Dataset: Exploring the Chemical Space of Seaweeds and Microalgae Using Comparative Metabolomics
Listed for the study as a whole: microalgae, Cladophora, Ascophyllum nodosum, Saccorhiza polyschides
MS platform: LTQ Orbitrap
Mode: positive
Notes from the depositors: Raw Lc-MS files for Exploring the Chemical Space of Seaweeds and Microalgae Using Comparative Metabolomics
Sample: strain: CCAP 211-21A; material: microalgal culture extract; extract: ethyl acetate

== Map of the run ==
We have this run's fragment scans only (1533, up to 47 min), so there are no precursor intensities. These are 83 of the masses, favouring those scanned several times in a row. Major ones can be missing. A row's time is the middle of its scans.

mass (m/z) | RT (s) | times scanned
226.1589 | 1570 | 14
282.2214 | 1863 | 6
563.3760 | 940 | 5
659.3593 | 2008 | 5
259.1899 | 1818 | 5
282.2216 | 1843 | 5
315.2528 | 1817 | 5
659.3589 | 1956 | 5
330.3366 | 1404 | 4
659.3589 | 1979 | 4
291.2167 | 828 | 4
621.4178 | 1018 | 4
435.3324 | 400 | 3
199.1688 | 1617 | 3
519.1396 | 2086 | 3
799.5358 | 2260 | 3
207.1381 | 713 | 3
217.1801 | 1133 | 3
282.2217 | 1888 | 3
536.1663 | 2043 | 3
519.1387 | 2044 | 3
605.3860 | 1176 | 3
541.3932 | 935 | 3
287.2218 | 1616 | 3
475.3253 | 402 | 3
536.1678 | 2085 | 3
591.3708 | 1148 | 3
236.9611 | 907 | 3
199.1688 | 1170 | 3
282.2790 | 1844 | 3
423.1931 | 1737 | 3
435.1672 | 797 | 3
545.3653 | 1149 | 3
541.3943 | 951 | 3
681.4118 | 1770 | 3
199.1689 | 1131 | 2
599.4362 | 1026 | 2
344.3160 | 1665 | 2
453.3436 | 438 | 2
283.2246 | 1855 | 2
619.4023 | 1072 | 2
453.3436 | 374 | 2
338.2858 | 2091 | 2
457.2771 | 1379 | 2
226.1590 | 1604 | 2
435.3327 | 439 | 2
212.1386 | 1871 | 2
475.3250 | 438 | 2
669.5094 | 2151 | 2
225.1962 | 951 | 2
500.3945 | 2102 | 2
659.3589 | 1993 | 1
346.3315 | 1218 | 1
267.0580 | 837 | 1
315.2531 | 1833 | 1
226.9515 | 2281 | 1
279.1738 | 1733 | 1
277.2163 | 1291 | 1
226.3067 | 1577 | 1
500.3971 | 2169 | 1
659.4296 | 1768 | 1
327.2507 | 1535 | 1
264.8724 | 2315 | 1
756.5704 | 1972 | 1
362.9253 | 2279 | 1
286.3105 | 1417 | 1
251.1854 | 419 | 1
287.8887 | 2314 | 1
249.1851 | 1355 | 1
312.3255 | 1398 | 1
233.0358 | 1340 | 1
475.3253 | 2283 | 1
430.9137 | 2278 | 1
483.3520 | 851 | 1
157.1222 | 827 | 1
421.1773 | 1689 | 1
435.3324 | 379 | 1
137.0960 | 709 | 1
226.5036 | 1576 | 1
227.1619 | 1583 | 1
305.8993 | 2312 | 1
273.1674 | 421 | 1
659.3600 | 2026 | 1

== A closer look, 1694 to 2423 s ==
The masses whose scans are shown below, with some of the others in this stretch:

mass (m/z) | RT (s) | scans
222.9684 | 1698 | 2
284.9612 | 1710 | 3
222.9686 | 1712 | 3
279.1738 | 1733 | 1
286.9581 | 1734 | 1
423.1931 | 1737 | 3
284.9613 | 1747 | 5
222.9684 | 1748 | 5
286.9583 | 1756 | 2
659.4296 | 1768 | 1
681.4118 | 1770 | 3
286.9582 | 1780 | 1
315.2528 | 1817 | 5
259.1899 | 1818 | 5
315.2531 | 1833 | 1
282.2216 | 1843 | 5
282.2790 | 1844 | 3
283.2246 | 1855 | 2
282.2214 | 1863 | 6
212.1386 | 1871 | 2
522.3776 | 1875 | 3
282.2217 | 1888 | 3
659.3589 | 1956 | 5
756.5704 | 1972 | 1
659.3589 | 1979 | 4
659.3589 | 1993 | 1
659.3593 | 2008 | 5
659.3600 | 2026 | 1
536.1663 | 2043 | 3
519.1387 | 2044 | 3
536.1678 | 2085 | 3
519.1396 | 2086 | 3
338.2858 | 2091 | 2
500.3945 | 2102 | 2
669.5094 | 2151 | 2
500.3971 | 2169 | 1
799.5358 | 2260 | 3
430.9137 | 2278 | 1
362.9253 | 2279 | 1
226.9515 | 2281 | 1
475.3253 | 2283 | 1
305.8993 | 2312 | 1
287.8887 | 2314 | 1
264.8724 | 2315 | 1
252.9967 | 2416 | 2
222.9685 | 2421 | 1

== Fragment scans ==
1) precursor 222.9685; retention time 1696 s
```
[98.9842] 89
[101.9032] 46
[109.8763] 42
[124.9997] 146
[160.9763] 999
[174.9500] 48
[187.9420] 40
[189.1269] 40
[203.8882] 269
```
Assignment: Composition C4H10Cl2O4P+; not identified further. Possibly formed in the source.

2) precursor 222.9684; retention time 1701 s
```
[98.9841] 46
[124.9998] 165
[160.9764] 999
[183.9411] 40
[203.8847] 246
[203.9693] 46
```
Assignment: Composition C4H10Cl2O4P+; not identified further. Possibly formed in the source.

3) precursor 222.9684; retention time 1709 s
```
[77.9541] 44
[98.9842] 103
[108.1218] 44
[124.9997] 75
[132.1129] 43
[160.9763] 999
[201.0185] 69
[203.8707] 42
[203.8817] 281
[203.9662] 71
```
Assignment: Composition C4H10Cl2O4P+; not identified further. Possibly formed in the source.

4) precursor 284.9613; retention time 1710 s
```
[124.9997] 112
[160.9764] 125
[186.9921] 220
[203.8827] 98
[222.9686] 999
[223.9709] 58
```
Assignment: [M+H]+, C6H12Cl3O4P, ClCCOP(=O)(OCCCl)OCCCl, Tris(2-chloroethyl) phosphate [level 2]. Class: Organic acids and derivatives > Organic phosphoric acids and derivatives.

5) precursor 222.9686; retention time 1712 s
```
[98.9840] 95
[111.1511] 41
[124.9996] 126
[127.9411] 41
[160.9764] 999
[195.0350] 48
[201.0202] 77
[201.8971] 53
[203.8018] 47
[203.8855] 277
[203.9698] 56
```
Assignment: Composition C4H10Cl2O4P+; not identified further. Possibly formed in the source.

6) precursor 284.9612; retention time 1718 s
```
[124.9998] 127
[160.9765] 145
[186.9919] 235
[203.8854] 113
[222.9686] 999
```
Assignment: C6H12Cl3O4P, seen as [M+H]+. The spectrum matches Tris(2-chloroethyl) phosphate, O=P(OCCCl)(OCCCl)OCCCl (MSI level 2). Belongs to Organic phosphoric acids and derivatives.

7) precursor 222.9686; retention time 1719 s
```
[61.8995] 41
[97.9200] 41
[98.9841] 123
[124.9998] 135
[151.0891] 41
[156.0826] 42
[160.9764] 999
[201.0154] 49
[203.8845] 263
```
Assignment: Composition C4H10Cl2O4P+; not identified further. Possibly formed in the source.

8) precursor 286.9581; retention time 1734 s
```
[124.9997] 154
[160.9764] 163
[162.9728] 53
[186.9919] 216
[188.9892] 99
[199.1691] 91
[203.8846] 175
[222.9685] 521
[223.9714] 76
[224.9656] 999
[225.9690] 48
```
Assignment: Likely inorganic or metal-containing ion.

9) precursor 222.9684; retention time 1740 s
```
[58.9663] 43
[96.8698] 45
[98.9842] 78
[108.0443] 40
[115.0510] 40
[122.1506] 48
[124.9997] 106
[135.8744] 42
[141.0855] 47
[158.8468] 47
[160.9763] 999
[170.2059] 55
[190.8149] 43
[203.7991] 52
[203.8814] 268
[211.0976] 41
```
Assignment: Tentatively Bis(2-chloroethyl) phosphate, O=P(O)(OCCCl)OCCCl or a related isomer (C4H9Cl2O4P, [M+H]+). A better scan would help confirm this.
Possible structures for C4H9Cl2O4P [M+H]+ (probability): Bis(2-chloroethyl) phosphate, O=P(O)(OCCCl)OCCCl, p=0.27; other, p=0.73

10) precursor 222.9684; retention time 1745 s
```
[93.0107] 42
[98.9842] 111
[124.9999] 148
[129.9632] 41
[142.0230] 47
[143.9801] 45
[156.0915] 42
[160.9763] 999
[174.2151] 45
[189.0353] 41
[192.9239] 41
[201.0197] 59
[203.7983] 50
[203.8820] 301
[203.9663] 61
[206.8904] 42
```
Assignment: Tentatively Bis(2-chloroethyl) phosphate, O=P(O)(OCCCl)OCCCl or a related isomer (C4H9Cl2O4P, [M+H]+). A better scan would help confirm this.
Possible structures for C4H9Cl2O4P [M+H]+ (probability): Bis(2-chloroethyl) phosphate, O=P(O)(OCCCl)OCCCl, p=0.27; other, p=0.73

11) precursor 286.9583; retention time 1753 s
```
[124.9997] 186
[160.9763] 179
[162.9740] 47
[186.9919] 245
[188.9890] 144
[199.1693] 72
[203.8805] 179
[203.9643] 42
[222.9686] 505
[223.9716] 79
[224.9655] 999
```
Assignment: Composition C6H13Cl3O4P+; not identified further. The selected precursor is its M+2 isotope peak.

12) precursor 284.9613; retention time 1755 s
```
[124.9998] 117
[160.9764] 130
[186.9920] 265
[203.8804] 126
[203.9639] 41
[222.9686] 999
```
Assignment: Tentatively Tris(2-chloroethyl) phosphate, O=P(OCCCl)(OCCCl)OCCCl or a related isomer (C6H12Cl3O4P, [M+H]+).
Possible structures for C6H12Cl3O4P [M+H]+ (probability): Tris(2-chloroethyl) phosphate, O=P(OCCCl)(OCCCl)OCCCl, p=0.42; other, p=0.58

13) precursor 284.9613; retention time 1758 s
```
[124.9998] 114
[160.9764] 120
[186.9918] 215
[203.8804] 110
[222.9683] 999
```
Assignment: Best ion formula, uncertain: C6H13Cl3O4P+. This spectrum alone may not be enough to confirm it.
Possible structures for C6H12Cl3O4P [M+H]+ (probability): Tris(2-chloroethyl) phosphate, O=P(OCCCl)(OCCCl)OCCCl, p=0.51; other, p=0.49

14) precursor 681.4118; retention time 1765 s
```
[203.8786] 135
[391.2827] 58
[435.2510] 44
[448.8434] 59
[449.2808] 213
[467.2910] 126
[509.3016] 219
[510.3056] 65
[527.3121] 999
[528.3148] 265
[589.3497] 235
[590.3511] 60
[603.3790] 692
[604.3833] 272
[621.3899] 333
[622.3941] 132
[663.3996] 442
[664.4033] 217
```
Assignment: [M+Na]+ of C42H58O6; best candidate, uncertain: Fucoxanthin, CC(=O)OC1CC(C)(C)C(=C=CC(C)=CC=CC(C)=CC=CC=C(C)C=CC=C(C)C(=O)CC23OC2(C)CC(O)CC3(C)C)C(C)(O)C1.

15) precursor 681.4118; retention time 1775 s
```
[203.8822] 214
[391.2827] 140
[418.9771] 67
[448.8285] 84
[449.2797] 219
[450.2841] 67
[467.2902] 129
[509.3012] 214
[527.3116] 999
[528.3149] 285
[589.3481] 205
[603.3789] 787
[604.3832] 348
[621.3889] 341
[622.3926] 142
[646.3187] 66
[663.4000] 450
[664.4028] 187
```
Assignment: [M+Na]+ of C42H58O6; best candidate, uncertain: Fucoxanthin, CC(=O)OC1CC(C)(C)C(=C=CC(C)=CC=CC(C)=CC=CC=C(C)C=CC=C(C)C(=O)CC23OC2(C)CC(O)CC3(C)C)C(C)(O)C1.

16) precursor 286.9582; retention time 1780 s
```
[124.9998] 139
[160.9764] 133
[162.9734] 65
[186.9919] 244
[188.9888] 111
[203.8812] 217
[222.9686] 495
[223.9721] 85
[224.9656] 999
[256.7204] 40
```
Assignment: Likely inorganic or metal-containing ion.

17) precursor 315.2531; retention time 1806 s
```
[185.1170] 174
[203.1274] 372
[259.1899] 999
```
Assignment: Likely Dibutyl sebacate, CCCCOC(=O)CCCCCCCCC(=O)OCCCC (C18H34O4, [M+H]+). Likely class: Fatty Acyls.
Assigned peaks: 259.1899 = C14H27O4+ (*OC(=O)CCCCCCCCC(=O)OCCCC); 203.1274 = C10H19O4+; 185.1170 = C10H17O3+
Possible structures for C18H34O4 [M+H]+ (probability): Dibutyl sebacate, CCCCOC(=O)CCCCCCCCC(=O)OCCCC, p=0.87; other, p=0.13

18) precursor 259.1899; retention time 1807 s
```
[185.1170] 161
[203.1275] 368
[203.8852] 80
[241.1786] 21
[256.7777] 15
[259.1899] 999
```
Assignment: Ion C14H27O4+, likely [M+H]+ of C14H26O4; structure open. A better scan would help confirm this.
Assigned peaks: 259.1899 = C14H27O4+ (precursor); 203.1275 = C10H19O4+ (loss of C4H8); 185.1170 = C10H17O3+ (loss of C4H10O)
Possible structures for C14H26O4 [M+H]+ (probability): dibutyladipate, CCCCOC(=O)CCCCC(=O)OCCCC, p=0.08; Diisobutyl adipate, CC(C)COC(=O)CCCCC(=O)OCC(C)C, p=0.04; 10-butoxy-10-oxodecanoic acid, CCCCOC(=O)CCCCCCCCC(=O)O (in silico), p=0.03; other, p=0.85

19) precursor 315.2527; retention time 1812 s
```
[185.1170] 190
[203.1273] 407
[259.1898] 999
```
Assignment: Likely Dibutyl sebacate, CCCCOC(=O)CCCCCCCCC(=O)OCCCC (C18H34O4, [M+H]+). Likely class: Fatty Acyls.
Assigned peaks: 259.1898 = C14H27O4+ (*OC(=O)CCCCCCCCC(=O)OCCCC); 203.1273 = C10H19O4+; 185.1170 = C10H17O3+
Possible structures for C18H34O4 [M+H]+ (probability): Dibutyl sebacate, CCCCOC(=O)CCCCCCCCC(=O)OCCCC, p=0.87; other, p=0.13

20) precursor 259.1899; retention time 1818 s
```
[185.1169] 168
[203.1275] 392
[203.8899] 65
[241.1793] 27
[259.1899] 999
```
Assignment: Ion C14H27O4+, likely [M+H]+ of C14H26O4; structure open. A better scan would help confirm this.
Assigned peaks: 259.1899 = C14H27O4+ (precursor); 241.1793 = C14H25O3+ (loss of H2O); 203.1275 = C10H19O4+ (loss of C4H8); 185.1169 = C10H17O3+ (loss of C4H10O)
Possible structures for C14H26O4 [M+H]+ (probability): dibutyladipate, CCCCOC(=O)CCCCC(=O)OCCCC, p=0.07; Diisobutyl adipate, CC(C)COC(=O)CCCCC(=O)OCC(C)C, p=0.03; 10-butoxy-10-oxodecanoic acid, CCCCOC(=O)CCCCCCCCC(=O)O (in silico), p=0.03; other, p=0.87

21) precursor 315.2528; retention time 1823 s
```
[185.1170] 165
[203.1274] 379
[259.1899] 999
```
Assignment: Likely Dibutyl sebacate, CCCCOC(=O)CCCCCCCCC(=O)OCCCC (C18H34O4, [M+H]+). Likely class: Fatty Acyls.
Assigned peaks: 259.1899 = C14H27O4+ (*OC(=O)CCCCCCCCC(=O)OCCCC); 203.1274 = C10H19O4+; 185.1170 = C10H17O3+
Possible structures for C18H34O4 [M+H]+ (probability): Dibutyl sebacate, CCCCOC(=O)CCCCCCCCC(=O)OCCCC, p=0.87; other, p=0.13

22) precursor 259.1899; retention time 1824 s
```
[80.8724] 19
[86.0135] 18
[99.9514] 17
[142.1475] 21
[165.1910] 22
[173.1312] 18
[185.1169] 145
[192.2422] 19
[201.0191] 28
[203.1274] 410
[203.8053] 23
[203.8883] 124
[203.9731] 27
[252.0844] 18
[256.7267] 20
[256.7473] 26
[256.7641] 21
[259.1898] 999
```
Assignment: Ion C14H27O4+, likely [M+H]+ of C14H26O4; structure open. A better scan would help confirm this.
Assigned peaks: 259.1898 = C14H27O4+ (precursor); 203.1274 = C10H19O4+ (loss of C4H8); 185.1169 = C10H17O3+ (loss of C4H10O)
Possible structures for C14H26O4 [M+H]+ (probability): dibutyladipate, CCCCOC(=O)CCCCC(=O)OCCCC, p=0.08; Diisobutyl adipate, CC(C)COC(=O)CCCCC(=O)OCC(C)C, p=0.04; 10-butoxy-10-oxodecanoic acid, CCCCOC(=O)CCCCCCCCC(=O)O (in silico), p=0.03; other, p=0.85

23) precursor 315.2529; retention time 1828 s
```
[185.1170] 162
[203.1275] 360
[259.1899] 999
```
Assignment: Likely Dibutyl sebacate, CCCCOC(=O)CCCCCCCCC(=O)OCCCC (C18H34O4, [M+H]+). Likely class: Fatty Acyls.
Assigned peaks: 259.1899 = C14H27O4+ (*OC(=O)CCCCCCCCC(=O)OCCCC); 203.1275 = C10H19O4+; 185.1170 = C10H17O3+
Possible structures for C18H34O4 [M+H]+ (probability): Dibutyl sebacate, CCCCOC(=O)CCCCCCCCC(=O)OCCCC, p=0.87; other, p=0.13

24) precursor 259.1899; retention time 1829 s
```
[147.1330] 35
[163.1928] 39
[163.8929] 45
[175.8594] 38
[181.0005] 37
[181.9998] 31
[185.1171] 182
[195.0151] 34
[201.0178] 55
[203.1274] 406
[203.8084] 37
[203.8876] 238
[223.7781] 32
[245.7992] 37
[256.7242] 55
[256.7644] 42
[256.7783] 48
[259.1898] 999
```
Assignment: Ion C14H27O4+, likely [M+H]+ of C14H26O4; structure open. A better scan would help confirm this.
Assigned peaks: 259.1898 = C14H27O4+ (precursor); 203.1274 = C10H19O4+ (loss of C4H8); 185.1171 = C10H17O3+ (loss of C4H10O)
Possible structures for C14H26O4 [M+H]+ (probability): dibutyladipate, CCCCOC(=O)CCCCC(=O)OCCCC, p=0.07; Diisobutyl adipate, CC(C)COC(=O)CCCCC(=O)OCC(C)C, p=0.03; 10-butoxy-10-oxodecanoic acid, CCCCOC(=O)CCCCCCCCC(=O)O (in silico), p=0.03; other, p=0.87

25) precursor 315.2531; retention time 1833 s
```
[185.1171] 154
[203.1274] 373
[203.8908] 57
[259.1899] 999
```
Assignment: Likely Dibutyl sebacate, CCCCOC(=O)CCCCCCCCC(=O)OCCCC (C18H34O4, [M+H]+). Likely class: Fatty Acyls.
Assigned peaks: 259.1899 = C14H27O4+ (*OC(=O)CCCCCCCCC(=O)OCCCC); 203.1274 = C10H19O4+; 185.1171 = C10H17O3+
Possible structures for C18H34O4 [M+H]+ (probability): Dibutyl sebacate, CCCCOC(=O)CCCCCCCCC(=O)OCCCC, p=0.87; other, p=0.13

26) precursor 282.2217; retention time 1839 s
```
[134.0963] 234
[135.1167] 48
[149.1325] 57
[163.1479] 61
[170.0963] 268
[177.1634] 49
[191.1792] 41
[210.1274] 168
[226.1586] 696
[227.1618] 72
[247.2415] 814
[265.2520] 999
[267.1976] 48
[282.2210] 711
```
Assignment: Ion C20H28N+, likely [M+H]+ of C20H27N; structure open.

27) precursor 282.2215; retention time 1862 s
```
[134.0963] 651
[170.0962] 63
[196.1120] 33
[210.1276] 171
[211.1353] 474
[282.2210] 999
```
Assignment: Ion C20H28N+, likely [M+H]+ of C20H27N; structure open. Likely class: Benzene and substituted derivatives.
Assigned peaks: 282.2210 = C20H28N+ (precursor); 211.1353 = C15H17N+•; 210.1276 = C15H16N+ (loss of C5H12); 196.1120 = C14H14N+ (loss of C6H14); 170.0962 = C12H12N+; 134.0963 = C9H12N+
Possible structures for C20H27N [M+H]+ (probability): N-phenyl-4-(2,4,4-trimethylpentan-2-yl)aniline, CC(C)(C)CC(C)(C)c1ccc(Nc2ccccc2)cc1, p=0.32; DBDPA, CC(C)(C)c1ccc(Nc2ccc(C(C)(C)C)cc2)cc1, p=0.04; other, p=0.64

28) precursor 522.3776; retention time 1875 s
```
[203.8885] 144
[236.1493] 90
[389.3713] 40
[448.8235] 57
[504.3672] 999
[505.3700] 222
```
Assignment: Losses from the precursor: H2O to 504.3672. Tentative formulas, best first: C30H52NO6+, score 0.67. The first would be C30H51NO6 as [M+H]+. Under C30H52NO6+: assigned ions: 504.3672 C30H50NO5+, 236.1493 C10H22NO5+.

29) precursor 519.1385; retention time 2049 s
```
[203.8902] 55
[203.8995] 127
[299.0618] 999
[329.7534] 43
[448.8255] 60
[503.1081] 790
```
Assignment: Likely siloxane background ion. A better scan would help confirm this.

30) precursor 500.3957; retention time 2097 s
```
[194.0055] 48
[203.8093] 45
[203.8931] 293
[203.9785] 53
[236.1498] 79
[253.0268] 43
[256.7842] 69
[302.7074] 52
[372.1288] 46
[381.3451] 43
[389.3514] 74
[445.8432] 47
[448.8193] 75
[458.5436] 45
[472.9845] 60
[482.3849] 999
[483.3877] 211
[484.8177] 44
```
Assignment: Losses from the precursor: H2O to 482.3849. Tentative formulas, best first: C28H54NO6+, score 0.41.

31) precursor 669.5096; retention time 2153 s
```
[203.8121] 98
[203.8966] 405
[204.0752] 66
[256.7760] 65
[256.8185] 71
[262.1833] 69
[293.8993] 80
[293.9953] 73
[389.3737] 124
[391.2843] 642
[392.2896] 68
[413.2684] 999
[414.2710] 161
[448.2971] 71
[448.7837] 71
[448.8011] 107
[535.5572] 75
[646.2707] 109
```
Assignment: Best ion formula, uncertain: C42H69O6+.
Assigned peaks: 413.2684 = C26H37O4+; 391.2843 = C24H39O4+

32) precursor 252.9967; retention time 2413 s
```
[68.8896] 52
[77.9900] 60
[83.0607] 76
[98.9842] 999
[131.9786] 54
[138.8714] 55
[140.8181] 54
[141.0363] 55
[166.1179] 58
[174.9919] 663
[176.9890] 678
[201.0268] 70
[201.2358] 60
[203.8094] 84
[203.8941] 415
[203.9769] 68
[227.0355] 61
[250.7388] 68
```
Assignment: Not annotated.

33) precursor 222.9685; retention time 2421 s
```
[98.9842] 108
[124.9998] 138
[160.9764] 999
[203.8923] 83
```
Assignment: Best ion formula, uncertain: C4H10Cl2O4P+. Likely class: Organic phosphoric acids and derivatives. Possibly formed in the source.

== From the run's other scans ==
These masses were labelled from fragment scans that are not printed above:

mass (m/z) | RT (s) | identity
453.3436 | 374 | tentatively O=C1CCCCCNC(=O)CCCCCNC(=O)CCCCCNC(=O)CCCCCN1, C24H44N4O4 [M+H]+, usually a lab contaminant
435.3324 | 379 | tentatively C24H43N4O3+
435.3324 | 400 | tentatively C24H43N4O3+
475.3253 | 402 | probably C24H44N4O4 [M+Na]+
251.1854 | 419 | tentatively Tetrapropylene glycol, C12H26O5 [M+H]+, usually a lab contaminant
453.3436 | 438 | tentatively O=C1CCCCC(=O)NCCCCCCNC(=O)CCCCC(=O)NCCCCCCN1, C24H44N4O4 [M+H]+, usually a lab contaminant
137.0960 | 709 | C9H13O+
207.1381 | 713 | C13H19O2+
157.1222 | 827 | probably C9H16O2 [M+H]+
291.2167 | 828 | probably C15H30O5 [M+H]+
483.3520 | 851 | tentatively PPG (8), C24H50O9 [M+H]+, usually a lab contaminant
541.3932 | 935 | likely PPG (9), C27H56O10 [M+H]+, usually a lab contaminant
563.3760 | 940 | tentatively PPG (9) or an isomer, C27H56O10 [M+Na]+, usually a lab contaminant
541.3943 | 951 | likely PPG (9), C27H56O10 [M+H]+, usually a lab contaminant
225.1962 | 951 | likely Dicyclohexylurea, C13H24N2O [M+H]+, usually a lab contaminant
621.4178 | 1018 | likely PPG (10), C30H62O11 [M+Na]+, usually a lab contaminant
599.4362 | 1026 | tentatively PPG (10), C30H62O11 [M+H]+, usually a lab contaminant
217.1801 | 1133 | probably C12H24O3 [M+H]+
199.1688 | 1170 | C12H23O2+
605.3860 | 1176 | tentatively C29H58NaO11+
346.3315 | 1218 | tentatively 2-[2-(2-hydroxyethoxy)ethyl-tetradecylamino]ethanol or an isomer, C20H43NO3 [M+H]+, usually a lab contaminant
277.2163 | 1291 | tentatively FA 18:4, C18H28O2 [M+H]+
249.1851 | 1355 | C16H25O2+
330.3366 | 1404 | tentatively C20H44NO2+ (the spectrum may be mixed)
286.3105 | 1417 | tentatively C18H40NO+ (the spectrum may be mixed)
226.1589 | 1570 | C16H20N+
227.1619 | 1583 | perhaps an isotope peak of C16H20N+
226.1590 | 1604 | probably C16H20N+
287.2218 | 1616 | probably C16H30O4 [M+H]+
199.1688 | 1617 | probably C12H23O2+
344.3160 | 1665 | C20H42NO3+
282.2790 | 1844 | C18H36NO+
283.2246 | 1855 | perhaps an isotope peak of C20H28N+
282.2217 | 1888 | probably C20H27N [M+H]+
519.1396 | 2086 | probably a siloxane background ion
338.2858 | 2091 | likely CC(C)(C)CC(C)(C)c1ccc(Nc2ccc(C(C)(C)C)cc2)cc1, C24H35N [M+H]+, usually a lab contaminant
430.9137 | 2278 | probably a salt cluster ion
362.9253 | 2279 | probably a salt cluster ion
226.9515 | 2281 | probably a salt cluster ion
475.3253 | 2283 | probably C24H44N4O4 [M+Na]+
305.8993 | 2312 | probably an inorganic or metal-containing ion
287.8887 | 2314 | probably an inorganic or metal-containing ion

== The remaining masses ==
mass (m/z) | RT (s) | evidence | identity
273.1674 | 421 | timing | probably [M+Na]+ of the molecule that gives 251.1854 (tentatively Tetrapropylene glycol), usually a lab contaminant
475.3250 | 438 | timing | probably [M+Na]+ of the molecule that gives 453.3436 (tentatively O=C1CCCCC(=O)NCCCCCCNC(=O)CCCCC(=O)NCCCCCCN1), usually a lab contaminant
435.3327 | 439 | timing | probably [M+H-H2O]+ of the molecule that gives 453.3436 (tentatively O=C1CCCCC(=O)NCCCCCCNC(=O)CCCCC(=O)NCCCCCCN1), usually a lab contaminant
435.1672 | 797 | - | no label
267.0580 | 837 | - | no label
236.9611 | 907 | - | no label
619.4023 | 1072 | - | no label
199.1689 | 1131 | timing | probably [M+H-H2O]+ of the molecule that gives 217.1801 (C12H24O3)
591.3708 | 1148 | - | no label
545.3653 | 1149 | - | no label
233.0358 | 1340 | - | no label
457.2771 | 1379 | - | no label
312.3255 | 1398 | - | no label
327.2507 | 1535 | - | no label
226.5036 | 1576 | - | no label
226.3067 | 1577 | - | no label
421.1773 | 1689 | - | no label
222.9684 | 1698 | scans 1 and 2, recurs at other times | probably C4H10Cl2O4P+ (perhaps background, or a peak's tail)
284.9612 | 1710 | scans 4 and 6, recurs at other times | putatively Tris(2-chloroethyl) phosphate, C6H12Cl3O4P [M+H]+, usually a lab contaminant (perhaps background, or a peak's tail)
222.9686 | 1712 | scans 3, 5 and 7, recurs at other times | probably C4H10Cl2O4P+ (perhaps background, or a peak's tail)
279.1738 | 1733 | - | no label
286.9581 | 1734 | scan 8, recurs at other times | probably an inorganic or metal-containing ion (perhaps background, or a peak's tail)
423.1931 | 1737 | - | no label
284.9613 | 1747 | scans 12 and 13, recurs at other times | tentatively Tris(2-chloroethyl) phosphate or an isomer, C6H12Cl3O4P [M+H]+, usually a lab contaminant (perhaps background, or a peak's tail)
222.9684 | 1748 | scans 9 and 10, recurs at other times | tentatively Bis(2-chloroethyl) phosphate or an isomer, C4H9Cl2O4P [M+H]+, usually a lab contaminant (perhaps background, or a peak's tail)
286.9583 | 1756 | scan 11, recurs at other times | perhaps an isotope peak of C6H13Cl3O4P+ (perhaps background, or a peak's tail)
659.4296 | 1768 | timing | probably [M+H]+ of the molecule that gives 681.4118 (tentatively Fucoxanthin)
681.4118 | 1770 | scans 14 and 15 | tentatively Fucoxanthin, C42H58O6 [M+Na]+
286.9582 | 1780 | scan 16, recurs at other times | probably an inorganic or metal-containing ion (perhaps background, or a peak's tail)
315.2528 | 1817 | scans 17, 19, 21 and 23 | likely Dibutyl sebacate, C18H34O4 [M+H]+, usually a lab contaminant
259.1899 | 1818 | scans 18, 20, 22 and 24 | probably C14H26O4 [M+H]+
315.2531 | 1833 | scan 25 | likely Dibutyl sebacate, C18H34O4 [M+H]+, usually a lab contaminant
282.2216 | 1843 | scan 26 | probably C20H27N [M+H]+
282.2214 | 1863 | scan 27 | probably C20H27N [M+H]+
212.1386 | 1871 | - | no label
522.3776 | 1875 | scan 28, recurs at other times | no label (perhaps background, or a peak's tail)
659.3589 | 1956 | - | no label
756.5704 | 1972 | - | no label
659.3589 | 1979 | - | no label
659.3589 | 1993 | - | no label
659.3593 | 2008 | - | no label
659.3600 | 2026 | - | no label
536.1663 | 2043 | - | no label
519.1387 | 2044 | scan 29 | probably a siloxane background ion
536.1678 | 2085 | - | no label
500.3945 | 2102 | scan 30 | no label
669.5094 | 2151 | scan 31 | tentatively C42H69O6+
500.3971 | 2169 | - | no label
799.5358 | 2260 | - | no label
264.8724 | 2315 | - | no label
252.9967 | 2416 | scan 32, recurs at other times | no label (perhaps background, or a peak's tail)
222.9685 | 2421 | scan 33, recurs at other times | tentatively C4H10Cl2O4P+ (perhaps background, or a peak's tail)

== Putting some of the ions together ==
- At 419 s, 2 masses probably come from one molecule, tentatively Tetrapropylene glycol (C12H26O5), usually a lab contaminant: 251.1854 [M+H]+ and 273.1674 [M+Na]+.
- At 438 s, 3 masses probably come from one molecule, tentatively O=C1CCCCC(=O)NCCCCCCNC(=O)CCCCC(=O)NCCCCCCN1 (C24H44N4O4), usually a lab contaminant: 453.3436 [M+H]+, 475.3250 [M+Na]+ and 435.3327 [M+H-H2O]+.
- At 1133 s, 2 masses probably come from one molecule, C12H24O3: 217.1801 [M+H]+ and 199.1689 [M+H-H2O]+.
- At 1770 s, 2 masses probably come from one molecule, tentatively Fucoxanthin (C42H58O6): 681.4118 [M+Na]+ and 659.4296 [M+H]+.